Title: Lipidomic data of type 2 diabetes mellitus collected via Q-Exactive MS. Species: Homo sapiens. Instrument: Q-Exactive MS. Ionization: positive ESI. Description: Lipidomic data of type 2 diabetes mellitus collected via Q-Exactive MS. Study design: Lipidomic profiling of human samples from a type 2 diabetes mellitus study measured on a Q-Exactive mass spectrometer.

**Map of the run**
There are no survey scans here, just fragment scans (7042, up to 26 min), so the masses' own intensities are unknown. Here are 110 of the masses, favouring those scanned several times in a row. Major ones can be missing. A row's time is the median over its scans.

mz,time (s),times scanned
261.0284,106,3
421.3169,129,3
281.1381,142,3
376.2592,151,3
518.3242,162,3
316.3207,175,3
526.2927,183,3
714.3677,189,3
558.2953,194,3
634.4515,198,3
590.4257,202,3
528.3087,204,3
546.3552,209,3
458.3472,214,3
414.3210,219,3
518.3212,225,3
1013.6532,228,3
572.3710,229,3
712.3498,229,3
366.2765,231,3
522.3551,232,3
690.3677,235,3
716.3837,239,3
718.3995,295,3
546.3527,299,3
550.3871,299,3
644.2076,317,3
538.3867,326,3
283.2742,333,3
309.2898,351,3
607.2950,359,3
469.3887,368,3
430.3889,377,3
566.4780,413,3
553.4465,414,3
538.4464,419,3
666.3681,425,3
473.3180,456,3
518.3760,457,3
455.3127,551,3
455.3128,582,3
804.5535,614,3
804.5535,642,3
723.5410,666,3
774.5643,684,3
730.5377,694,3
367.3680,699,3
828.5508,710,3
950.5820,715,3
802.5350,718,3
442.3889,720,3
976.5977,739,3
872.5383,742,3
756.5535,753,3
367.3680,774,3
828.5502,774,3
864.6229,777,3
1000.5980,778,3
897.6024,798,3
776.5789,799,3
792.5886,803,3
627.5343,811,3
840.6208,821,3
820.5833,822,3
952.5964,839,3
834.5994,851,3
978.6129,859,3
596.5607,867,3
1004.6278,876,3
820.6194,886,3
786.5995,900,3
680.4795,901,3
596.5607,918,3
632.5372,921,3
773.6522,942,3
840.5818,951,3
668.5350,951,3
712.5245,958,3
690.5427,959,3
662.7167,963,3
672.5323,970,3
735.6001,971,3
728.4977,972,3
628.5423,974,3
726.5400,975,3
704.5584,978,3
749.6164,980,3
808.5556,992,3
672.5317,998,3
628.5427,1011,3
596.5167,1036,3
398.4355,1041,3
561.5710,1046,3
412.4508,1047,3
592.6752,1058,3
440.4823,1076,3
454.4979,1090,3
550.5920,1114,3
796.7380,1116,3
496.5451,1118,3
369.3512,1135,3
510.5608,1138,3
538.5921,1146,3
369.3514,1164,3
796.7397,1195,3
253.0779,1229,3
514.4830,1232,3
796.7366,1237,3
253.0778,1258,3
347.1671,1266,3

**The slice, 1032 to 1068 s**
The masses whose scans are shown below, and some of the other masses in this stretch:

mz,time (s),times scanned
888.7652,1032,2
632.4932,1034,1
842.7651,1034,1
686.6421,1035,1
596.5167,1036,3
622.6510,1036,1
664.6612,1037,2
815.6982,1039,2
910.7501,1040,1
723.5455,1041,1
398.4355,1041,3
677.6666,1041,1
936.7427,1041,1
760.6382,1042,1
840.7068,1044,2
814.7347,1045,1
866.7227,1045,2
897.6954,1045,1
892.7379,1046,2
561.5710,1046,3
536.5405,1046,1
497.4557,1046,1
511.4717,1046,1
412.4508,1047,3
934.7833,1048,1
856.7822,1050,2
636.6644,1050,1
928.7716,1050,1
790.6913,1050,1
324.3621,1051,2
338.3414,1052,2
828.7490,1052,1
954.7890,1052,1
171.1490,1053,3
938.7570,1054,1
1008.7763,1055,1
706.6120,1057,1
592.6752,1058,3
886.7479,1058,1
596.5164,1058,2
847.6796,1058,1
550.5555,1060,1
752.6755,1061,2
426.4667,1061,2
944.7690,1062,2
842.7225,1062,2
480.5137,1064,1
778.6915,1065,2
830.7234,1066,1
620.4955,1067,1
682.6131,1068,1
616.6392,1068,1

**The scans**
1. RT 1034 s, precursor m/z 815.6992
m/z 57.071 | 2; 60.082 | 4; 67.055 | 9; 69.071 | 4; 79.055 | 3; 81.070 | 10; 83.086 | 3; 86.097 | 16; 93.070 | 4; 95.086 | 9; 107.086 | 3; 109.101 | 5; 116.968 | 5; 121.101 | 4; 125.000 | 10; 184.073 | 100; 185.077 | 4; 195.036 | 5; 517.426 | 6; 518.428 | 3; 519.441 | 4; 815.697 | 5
Fragments are those of a sphingomyelin. Mass fits SM 42:1;O2, C47H95N2O6P, as [M+H]+.
Peak formulas, by exact mass:
- 815.697 C47H96N2O6P+ (precursor)
- 184.073 C5H15NO4P+
- 125.000 C2H6O4P+
- 109.101 C8H13+
- 95.086 C7H11+
- 93.070 C7H9+
- 86.097 C5H12N+
- 81.070 C6H9+
- 67.055 C5H7+
- 60.082 C3H10N+

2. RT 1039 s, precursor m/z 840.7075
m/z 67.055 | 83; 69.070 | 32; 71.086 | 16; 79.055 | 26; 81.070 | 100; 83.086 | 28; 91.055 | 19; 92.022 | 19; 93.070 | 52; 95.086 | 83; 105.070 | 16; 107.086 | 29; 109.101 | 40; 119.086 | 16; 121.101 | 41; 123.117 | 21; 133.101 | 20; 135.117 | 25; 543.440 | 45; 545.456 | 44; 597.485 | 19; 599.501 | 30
triacylglycerol; TG 50:6; C53H90O6; [M+NH4]+.
Peak formulas, by exact mass:
- 545.456 C35H61O4+
- 135.117 C10H15+
- 133.101 C10H13+
- 123.117 C9H15+
- 121.101 C9H13+
- 119.086 C9H11+
- 109.101 C8H13+
- 107.086 C8H11+
- 105.070 C8H9+
- 95.086 C7H11+
- 93.070 C7H9+
- 91.055 C7H7+
- 83.086 C6H11+
- 81.070 C6H9+
- 79.055 C6H7+
- 71.086 C5H11+
- 69.070 C5H9+
- 67.055 C5H7+

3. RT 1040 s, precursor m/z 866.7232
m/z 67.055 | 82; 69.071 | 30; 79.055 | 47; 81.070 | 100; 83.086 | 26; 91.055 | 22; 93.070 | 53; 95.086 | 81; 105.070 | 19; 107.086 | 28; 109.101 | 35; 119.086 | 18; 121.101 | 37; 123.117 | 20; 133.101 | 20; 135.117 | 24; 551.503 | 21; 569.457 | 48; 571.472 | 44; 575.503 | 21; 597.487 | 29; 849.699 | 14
Level 3: TG 52:7 | C55H92O6 | [M+NH4]+.
Peak formulas, by exact mass:
- 849.699 C55H93O6+ (NH3 lost)
- 575.503 C37H67O4+
- 571.472 C37H63O4+
- 569.457 C37H61O4+
- 551.503 C35H67O4+
- 135.117 C10H15+
- 133.101 C10H13+
- 123.117 C9H15+
- 121.101 C9H13+
- 119.086 C9H11+
- 109.101 C8H13+
- 107.086 C8H11+
- 105.070 C8H9+
- 95.086 C7H11+
- 93.070 C7H9+
- 91.055 C7H7+
- 83.086 C6H11+
- 81.070 C6H9+
- 79.055 C6H7+
- 69.071 C5H9+
- 67.055 C5H7+

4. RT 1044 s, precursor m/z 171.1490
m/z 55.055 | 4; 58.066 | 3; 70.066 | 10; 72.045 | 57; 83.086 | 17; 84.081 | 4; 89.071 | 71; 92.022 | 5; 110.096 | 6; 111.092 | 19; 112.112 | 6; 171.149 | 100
C9H19N2O+; most likely C9H18N2O as [M+H]+. No structure assigned. Estimated probability 0.92.
Possible structures for C9H18N2O [M+H]+ (probability):
- 3-Cyclohexyl-1,1-dimethylurea, CN(C)C(=O)NC1CCCCC1, p=28%
- none of these, p=72%
Peak formulas, by exact mass:
- 171.149 C9H19N2O+ (precursor)
- 112.112 C7H14N+ (C2H5NO lost)
- 111.092 C6H11N2+ (C3H8O lost)
- 110.096 C7H12N+ (C2H7NO lost)
- 89.071 C3H9N2O+ (C6H10 lost)
- 84.081 C5H10N+ (C4H9NO lost)
- 83.086 C6H11+ (C3H8N2O lost)
- 72.045 C3H6NO+ (C6H13N lost)
- 70.066 C4H8N+ (C5H11NO lost)
- 58.066 C3H8N+ (C6H11NO lost)
- 55.055 C4H7+ (C5H12N2O lost)

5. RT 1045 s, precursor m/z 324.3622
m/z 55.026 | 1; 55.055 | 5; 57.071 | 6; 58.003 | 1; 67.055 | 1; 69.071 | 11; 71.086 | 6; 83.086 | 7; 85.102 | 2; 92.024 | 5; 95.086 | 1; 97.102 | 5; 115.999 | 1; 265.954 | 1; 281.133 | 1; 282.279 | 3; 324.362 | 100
Composition C22H46N+; not identified further. Estimated probability 1.00.
Peak formulas, by exact mass:
- 324.362 C22H46N+ (precursor)
- 97.102 C7H13+
- 95.086 C7H11+
- 85.102 C6H13+
- 83.086 C6H11+
- 71.086 C5H11+
- 69.071 C5H9+
- 67.055 C5H7+
- 57.071 C4H9+
- 55.055 C4H7+

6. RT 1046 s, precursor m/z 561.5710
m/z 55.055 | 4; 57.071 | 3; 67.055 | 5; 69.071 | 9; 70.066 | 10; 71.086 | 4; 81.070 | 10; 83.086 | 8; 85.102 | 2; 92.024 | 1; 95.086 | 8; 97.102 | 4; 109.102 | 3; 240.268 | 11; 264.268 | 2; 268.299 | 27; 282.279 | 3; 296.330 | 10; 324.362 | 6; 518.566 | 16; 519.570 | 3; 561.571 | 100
Best ion formula, uncertain: C37H73N2O+. Estimated probability 0.58.
Possible structures for C37H72N2O [M+H]+ (probability):
- 1,3-bis[(Z)-octadec-9-enyl]urea, CCCCCCCCC=CCCCCCCCCNC(=O)NCCCCCCCCC=CCCCCCCCC, p=47%
- none of these, p=53%
Peak formulas, by exact mass:
- 561.571 C37H73N2O+ (precursor)
- 518.566 C36H72N+ (HNCO lost)
- 282.279 C18H36NO+
- 109.102 C8H13+
- 97.102 C7H13+
- 95.086 C7H11+
- 85.102 C6H13+
- 83.086 C6H11+
- 81.070 C6H9+
- 71.086 C5H11+
- 70.066 C4H8N+
- 69.071 C5H9+
- 67.055 C5H7+
- 57.071 C4H9+
- 55.055 C4H7+

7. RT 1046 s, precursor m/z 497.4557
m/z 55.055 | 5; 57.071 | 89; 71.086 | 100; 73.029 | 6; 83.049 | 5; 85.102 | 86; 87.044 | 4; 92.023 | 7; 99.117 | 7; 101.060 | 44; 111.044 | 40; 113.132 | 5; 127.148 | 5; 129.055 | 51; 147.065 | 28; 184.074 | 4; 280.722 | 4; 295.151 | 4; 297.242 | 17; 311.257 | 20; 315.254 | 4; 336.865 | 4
Composition C31H61O4+; not identified further. Estimated probability 0.99. Class: Fatty Acyls.
Peak formulas, by exact mass:
- 315.254 C18H35O4+ (C13H26 lost)
- 297.242 C18H33O3+
- 147.065 C6H11O4+
- 129.055 C6H9O3+
- 127.148 C9H19+
- 113.132 C8H17+
- 111.044 C6H7O2+
- 101.060 C5H9O2+
- 99.117 C7H15+
- 87.044 C4H7O2+
- 85.102 C6H13+
- 83.049 C5H7O+
- 73.029 C3H5O2+
- 71.086 C5H11+
- 57.071 C4H9+
- 55.055 C4H7+

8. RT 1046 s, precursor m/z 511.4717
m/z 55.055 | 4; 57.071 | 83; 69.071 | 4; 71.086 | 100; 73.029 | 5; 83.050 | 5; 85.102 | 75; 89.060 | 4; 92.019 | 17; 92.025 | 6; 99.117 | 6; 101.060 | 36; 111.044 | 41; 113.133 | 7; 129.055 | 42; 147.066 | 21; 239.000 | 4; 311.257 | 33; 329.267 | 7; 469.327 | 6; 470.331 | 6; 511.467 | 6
Composition C32H63O4+; not identified further. Estimated probability 0.99. Class: Fatty Acyls.
Peak formulas, by exact mass:
- 511.467 C32H63O4+ (precursor)
- 147.066 C6H11O4+
- 129.055 C6H9O3+
- 113.133 C8H17+
- 111.044 C6H7O2+
- 101.060 C5H9O2+
- 99.117 C7H15+
- 85.102 C6H13+
- 83.050 C5H7O+
- 73.029 C3H5O2+
- 71.086 C5H11+
- 57.071 C4H9+

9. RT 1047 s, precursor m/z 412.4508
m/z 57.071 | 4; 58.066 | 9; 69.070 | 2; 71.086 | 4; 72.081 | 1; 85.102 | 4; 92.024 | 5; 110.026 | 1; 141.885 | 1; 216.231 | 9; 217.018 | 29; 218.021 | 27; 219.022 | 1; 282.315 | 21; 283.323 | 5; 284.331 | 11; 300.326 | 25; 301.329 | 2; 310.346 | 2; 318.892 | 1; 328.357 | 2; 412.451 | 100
C27H58NO+; most likely C27H58NO as [M]+. No structure assigned.

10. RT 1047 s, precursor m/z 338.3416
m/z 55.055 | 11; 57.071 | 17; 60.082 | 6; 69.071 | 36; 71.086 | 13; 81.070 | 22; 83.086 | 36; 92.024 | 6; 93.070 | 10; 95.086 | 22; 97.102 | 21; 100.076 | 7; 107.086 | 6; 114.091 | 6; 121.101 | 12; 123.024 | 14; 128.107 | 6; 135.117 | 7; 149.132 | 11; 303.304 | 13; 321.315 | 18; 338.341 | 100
Likely the lipid FA 22:1 amide (C22H43NO, [M+H]+). Estimated probability 0.83.
Peak formulas, by exact mass:
- 338.341 C22H44NO+ (precursor)
- 321.315 C22H41O+ (NH3 lost)
- 135.117 C10H15+
- 128.107 C7H14NO+
- 121.101 C9H13+
- 114.091 C6H12NO+
- 107.086 C8H11+
- 100.076 C5H10NO+
- 97.102 C7H13+
- 95.086 C7H11+
- 93.070 C7H9+
- 83.086 C6H11+
- 81.070 C6H9+
- 71.086 C5H11+
- 69.071 C5H9+
- 60.082 C3H10N+
- 57.071 C4H9+
- 55.055 C4H7+

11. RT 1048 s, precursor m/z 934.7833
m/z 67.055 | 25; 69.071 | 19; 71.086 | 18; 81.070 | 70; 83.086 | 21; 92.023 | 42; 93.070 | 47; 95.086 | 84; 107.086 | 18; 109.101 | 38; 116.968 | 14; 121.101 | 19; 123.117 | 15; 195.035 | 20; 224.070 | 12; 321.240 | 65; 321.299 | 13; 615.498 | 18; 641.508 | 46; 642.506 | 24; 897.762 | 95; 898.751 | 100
Best ion formula, uncertain: C60H104NO6+. Estimated probability 0.74.
Peak formulas, by exact mass:
- 897.762 C60H99NO4+•
- 615.498 C39H67O5+
- 123.117 C9H15+
- 121.101 C9H13+
- 109.101 C8H13+
- 107.086 C8H11+
- 95.086 C7H11+
- 93.070 C7H9+
- 83.086 C6H11+
- 81.070 C6H9+
- 71.086 C5H11+
- 69.071 C5H9+
- 67.055 C5H7+

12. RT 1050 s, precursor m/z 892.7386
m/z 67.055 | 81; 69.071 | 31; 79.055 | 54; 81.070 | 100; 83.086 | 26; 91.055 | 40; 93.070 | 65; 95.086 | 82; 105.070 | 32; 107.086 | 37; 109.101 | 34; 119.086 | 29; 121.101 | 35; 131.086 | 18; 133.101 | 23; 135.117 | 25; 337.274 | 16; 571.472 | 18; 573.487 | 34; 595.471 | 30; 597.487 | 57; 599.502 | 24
[M+NH4]+ of TG 54:8, C57H94O6 (rule-based lipid annotation).
Peak formulas, by exact mass:
- 597.487 C39H65O4+
- 573.487 C37H65O4+
- 571.472 C37H63O4+
- 337.274 C21H37O3+
- 135.117 C10H15+
- 133.101 C10H13+
- 131.086 C10H11+
- 121.101 C9H13+
- 119.086 C9H11+
- 109.101 C8H13+
- 107.086 C8H11+
- 105.070 C8H9+
- 95.086 C7H11+
- 93.070 C7H9+
- 91.055 C7H7+
- 83.086 C6H11+
- 81.070 C6H9+
- 79.055 C6H7+
- 69.071 C5H9+
- 67.055 C5H7+

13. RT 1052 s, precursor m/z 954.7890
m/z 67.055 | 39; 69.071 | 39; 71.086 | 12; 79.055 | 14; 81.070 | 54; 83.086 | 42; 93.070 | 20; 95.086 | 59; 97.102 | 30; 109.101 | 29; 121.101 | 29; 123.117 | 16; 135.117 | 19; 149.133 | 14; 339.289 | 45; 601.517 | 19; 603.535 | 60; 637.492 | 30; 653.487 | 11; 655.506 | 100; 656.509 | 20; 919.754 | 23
Precursor loses H2O + NH3 to 919.754. Low-mass fragments fit 149.133 C11H17+, 135.117 C10H15+, 123.117 C9H15+, 121.101 C9H13+, 109.101 C8H13+, 97.102 C7H13+, 95.086 C7H11+, 93.070 C7H9+, 83.086 C6H11+, 81.070 C6H9+, 79.055 C6H7+, 71.086 C5H11+, 69.071 C5H9+, 67.055 C5H7+.

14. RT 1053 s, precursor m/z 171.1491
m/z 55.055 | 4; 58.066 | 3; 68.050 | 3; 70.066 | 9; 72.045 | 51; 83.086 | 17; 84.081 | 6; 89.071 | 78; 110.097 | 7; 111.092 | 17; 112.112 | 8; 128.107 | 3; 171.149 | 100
C9H19N2O+; most likely C9H18N2O as [M+H]+. No structure assigned. Estimated probability 0.92.
Possible structures for C9H18N2O [M+H]+ (probability):
- 3-Cyclohexyl-1,1-dimethylurea, CN(C)C(=O)NC1CCCCC1, p=28%
- none of these, p=72%
Peak formulas, by exact mass:
- 171.149 C9H19N2O+ (precursor)
- 112.112 C7H14N+ (C2H5NO lost)
- 111.092 C6H11N2+ (C3H8O lost)
- 110.097 C7H12N+ (C2H7NO lost)
- 89.071 C3H9N2O+ (C6H10 lost)
- 84.081 C5H10N+ (C4H9NO lost)
- 83.086 C6H11+ (C3H8N2O lost)
- 72.045 C3H6NO+ (C6H13N lost)
- 70.066 C4H8N+ (C5H11NO lost)
- 55.055 C4H7+ (C5H12N2O lost)

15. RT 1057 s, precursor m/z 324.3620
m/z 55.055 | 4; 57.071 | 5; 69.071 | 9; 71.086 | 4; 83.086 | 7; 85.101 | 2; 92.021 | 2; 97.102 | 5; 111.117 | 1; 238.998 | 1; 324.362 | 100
Composition C22H46N+; not identified further. Estimated probability 1.00.
Peak formulas, by exact mass:
- 324.362 C22H46N+ (precursor)
- 111.117 C8H15+
- 97.102 C7H13+
- 85.101 C6H13+
- 83.086 C6H11+
- 71.086 C5H11+
- 69.071 C5H9+
- 57.071 C4H9+
- 55.055 C4H7+

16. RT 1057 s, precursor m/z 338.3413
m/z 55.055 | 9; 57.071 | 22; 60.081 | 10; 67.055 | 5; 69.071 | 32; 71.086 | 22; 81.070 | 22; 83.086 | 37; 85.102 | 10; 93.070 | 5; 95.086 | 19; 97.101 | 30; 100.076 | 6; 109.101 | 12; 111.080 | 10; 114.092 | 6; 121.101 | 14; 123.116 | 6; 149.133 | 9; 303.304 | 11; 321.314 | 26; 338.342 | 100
C22H44NO+; most likely C22H43NO as [M+H]+. No structure assigned. Estimated probability 0.92. Class: Fatty Acyls.
Peak formulas, by exact mass:
- 338.342 C22H44NO+ (precursor)
- 149.133 C11H17+
- 123.116 C9H15+
- 121.101 C9H13+
- 114.092 C6H12NO+
- 111.080 C7H11O+
- 109.101 C8H13+
- 100.076 C5H10NO+
- 97.101 C7H13+
- 95.086 C7H11+
- 93.070 C7H9+
- 85.102 C6H13+
- 83.086 C6H11+
- 81.070 C6H9+
- 71.086 C5H11+
- 69.071 C5H9+
- 67.055 C5H7+
- 60.081 C3H10N+
- 57.071 C4H9+
- 55.055 C4H7+

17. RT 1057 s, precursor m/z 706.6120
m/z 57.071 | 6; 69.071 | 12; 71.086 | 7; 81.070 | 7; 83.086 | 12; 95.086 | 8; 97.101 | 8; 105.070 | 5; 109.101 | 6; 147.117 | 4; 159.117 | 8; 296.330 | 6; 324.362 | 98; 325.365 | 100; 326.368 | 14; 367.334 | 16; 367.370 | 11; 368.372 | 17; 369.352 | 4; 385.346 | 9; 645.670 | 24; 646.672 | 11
Composition C47H80NO3+; not identified further. This scan alone may not settle the call. Much of the strong signal is not assigned to this ion.

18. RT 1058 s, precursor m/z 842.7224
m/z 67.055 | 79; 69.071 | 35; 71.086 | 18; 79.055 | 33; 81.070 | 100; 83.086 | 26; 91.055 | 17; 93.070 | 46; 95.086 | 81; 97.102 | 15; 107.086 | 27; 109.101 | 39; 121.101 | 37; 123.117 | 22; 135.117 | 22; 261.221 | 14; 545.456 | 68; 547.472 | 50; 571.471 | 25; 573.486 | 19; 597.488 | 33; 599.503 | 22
triacylglycerol; TG 50:5; C53H92O6; [M+NH4]+. Only the total of carbons and double bonds is known.
Peak formulas, by exact mass:
- 597.488 C39H65O4+
- 547.472 C35H63O4+
- 135.117 C10H15+
- 123.117 C9H15+
- 121.101 C9H13+
- 109.101 C8H13+
- 107.086 C8H11+
- 97.102 C7H13+
- 95.086 C7H11+
- 93.070 C7H9+
- 91.055 C7H7+
- 83.086 C6H11+
- 81.070 C6H9+
- 79.055 C6H7+
- 71.086 C5H11+
- 69.071 C5H9+
- 67.055 C5H7+

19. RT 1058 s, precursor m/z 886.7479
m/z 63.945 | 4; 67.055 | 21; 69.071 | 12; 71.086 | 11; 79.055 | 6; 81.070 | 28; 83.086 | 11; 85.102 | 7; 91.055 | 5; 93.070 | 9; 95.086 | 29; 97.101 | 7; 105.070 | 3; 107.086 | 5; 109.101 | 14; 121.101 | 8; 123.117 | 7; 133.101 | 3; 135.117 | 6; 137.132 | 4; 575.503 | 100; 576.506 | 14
Composition C55H100NO7+; not identified further. Estimated probability 0.97.
Peak formulas, by exact mass:
- 135.117 C10H15+
- 123.117 C9H15+
- 121.101 C9H13+
- 109.101 C8H13+
- 107.086 C8H11+
- 97.101 C7H13+
- 95.086 C7H11+
- 93.070 C7H9+
- 91.055 C7H7+
- 85.102 C6H13+
- 83.086 C6H11+
- 81.070 C6H9+
- 79.055 C6H7+
- 71.086 C5H11+
- 69.071 C5H9+
- 67.055 C5H7+

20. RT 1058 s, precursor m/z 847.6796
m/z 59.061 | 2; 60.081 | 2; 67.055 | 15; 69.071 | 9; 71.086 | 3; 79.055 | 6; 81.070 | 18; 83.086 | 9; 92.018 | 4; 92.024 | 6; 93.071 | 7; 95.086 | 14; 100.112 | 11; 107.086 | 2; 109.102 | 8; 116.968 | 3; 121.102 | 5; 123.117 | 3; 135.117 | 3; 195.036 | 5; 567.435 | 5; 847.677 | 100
Comes out with scan 18, and together they fit one molecule, C53H92O6, as [M+NH4]+ there and [M+Na]+ here. That would make the ion C53H92NaO6+.
Peak formulas, by exact mass:
- 847.677 C53H92NaO6+ (precursor)
- 135.117 C10H15+
- 123.117 C9H15+
- 121.102 C9H13+
- 109.102 C8H13+
- 107.086 C8H11+
- 95.086 C7H11+
- 93.071 C7H9+
- 83.086 C6H11+
- 81.070 C6H9+
- 79.055 C6H7+
- 71.086 C5H11+
- 69.071 C5H9+
- 67.055 C5H7+

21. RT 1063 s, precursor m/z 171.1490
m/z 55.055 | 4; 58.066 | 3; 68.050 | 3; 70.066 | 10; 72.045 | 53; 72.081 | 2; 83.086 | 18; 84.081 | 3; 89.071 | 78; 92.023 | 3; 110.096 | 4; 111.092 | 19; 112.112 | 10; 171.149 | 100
C9H19N2O+; most likely C9H18N2O as [M+H]+. No structure assigned. Estimated probability 0.92.
Possible structures for C9H18N2O [M+H]+ (probability):
- 3-Cyclohexyl-1,1-dimethylurea, CN(C)C(=O)NC1CCCCC1, p=28%
- none of these, p=72%
Peak formulas, by exact mass:
- 171.149 C9H19N2O+ (precursor)
- 112.112 C7H14N+ (C2H5NO lost)
- 111.092 C6H11N2+ (C3H8O lost)
- 110.096 C7H12N+ (C2H7NO lost)
- 89.071 C3H9N2O+ (C6H10 lost)
- 83.086 C6H11+ (C3H8N2O lost)
- 72.045 C3H6NO+ (C6H13N lost)
- 70.066 C4H8N+ (C5H11NO lost)
- 58.066 C3H8N+ (C6H11NO lost)
- 55.055 C4H7+ (C5H12N2O lost)

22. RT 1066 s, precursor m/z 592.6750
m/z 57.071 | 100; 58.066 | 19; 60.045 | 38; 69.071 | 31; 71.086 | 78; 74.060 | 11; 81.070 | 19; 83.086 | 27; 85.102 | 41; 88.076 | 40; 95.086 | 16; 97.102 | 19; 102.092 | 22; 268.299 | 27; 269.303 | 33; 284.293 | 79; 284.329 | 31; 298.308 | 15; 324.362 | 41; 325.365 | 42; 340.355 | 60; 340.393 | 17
Composition C41H86N+; not identified further. This scan alone may not settle the call.

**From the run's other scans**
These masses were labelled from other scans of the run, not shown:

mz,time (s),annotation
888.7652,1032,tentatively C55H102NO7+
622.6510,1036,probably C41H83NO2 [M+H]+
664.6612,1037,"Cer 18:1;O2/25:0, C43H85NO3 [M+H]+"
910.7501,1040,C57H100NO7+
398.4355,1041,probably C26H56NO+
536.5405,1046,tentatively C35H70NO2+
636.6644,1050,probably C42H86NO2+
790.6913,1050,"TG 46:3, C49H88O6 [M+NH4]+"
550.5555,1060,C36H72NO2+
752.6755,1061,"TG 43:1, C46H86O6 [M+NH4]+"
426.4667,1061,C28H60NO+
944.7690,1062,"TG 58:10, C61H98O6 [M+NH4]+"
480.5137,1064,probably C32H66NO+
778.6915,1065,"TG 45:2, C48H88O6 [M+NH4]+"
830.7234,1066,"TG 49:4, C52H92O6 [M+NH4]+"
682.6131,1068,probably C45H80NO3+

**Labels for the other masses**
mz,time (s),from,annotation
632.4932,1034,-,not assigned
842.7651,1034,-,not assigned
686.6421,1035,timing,probably [M+Na]+ of the molecule that gives 664.6612 (Cer 18:1;O2/25:0)
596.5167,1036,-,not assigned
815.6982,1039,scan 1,"SM 42:1;O2, C47H95N2O6P [M+H]+"
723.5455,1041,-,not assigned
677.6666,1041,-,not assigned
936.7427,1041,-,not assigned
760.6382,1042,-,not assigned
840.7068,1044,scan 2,"TG 50:6, C53H90O6 [M+NH4]+"
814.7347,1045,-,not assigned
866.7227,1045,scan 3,"TG 52:7, C55H92O6 [M+NH4]+"
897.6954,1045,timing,probably [M+Na]+ of the molecule that gives 892.7379 (TG 54:8)
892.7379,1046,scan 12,"TG 54:8, C57H94O6 [M+NH4]+"
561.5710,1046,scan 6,tentatively C37H73N2O+
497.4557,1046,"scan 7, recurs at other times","C31H61O4+ (perhaps background, or a peak's tail)"
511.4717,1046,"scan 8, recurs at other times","C32H63O4+ (perhaps background, or a peak's tail)"
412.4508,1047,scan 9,probably C27H58NO [M]+
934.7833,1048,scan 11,tentatively C60H104NO6+
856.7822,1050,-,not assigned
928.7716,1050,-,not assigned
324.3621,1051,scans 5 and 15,C22H46N+
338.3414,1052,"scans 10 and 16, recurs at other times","likely FA 22:1 amide, C22H43NO [M+H]+, usually a lab contaminant (perhaps background, or a peak's tail)"
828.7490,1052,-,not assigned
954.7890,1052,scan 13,not assigned
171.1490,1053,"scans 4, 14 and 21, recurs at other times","probably C9H18N2O [M+H]+ (perhaps background, or a peak's tail)"
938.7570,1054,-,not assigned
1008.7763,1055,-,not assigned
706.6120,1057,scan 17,probably C47H80NO3+ (the spectrum may be mixed)
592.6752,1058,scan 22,probably C41H86N+
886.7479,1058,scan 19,C55H100NO7+
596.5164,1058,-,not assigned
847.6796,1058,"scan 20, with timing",probably [M+Na]+ of the molecule that gives 842.7225 (TG 50:5)
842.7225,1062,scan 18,"TG 50:5, C53H92O6 [M+NH4]+"
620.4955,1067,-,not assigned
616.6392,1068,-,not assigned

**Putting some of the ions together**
- At 1037 s, 2 masses probably come from one molecule, Cer 18:1;O2/25:0 (C43H85NO3): 664.6612 [M+H]+ and 686.6421 [M+Na]+.
- At 1046 s, 2 masses probably come from one molecule, TG 54:8 (C57H94O6): 892.7379 [M+NH4]+ and 897.6954 [M+Na]+.
- At 1062 s, 2 masses probably come from one molecule, TG 50:5 (C53H92O6): 842.7225 [M+NH4]+ and 847.6796 [M+Na]+.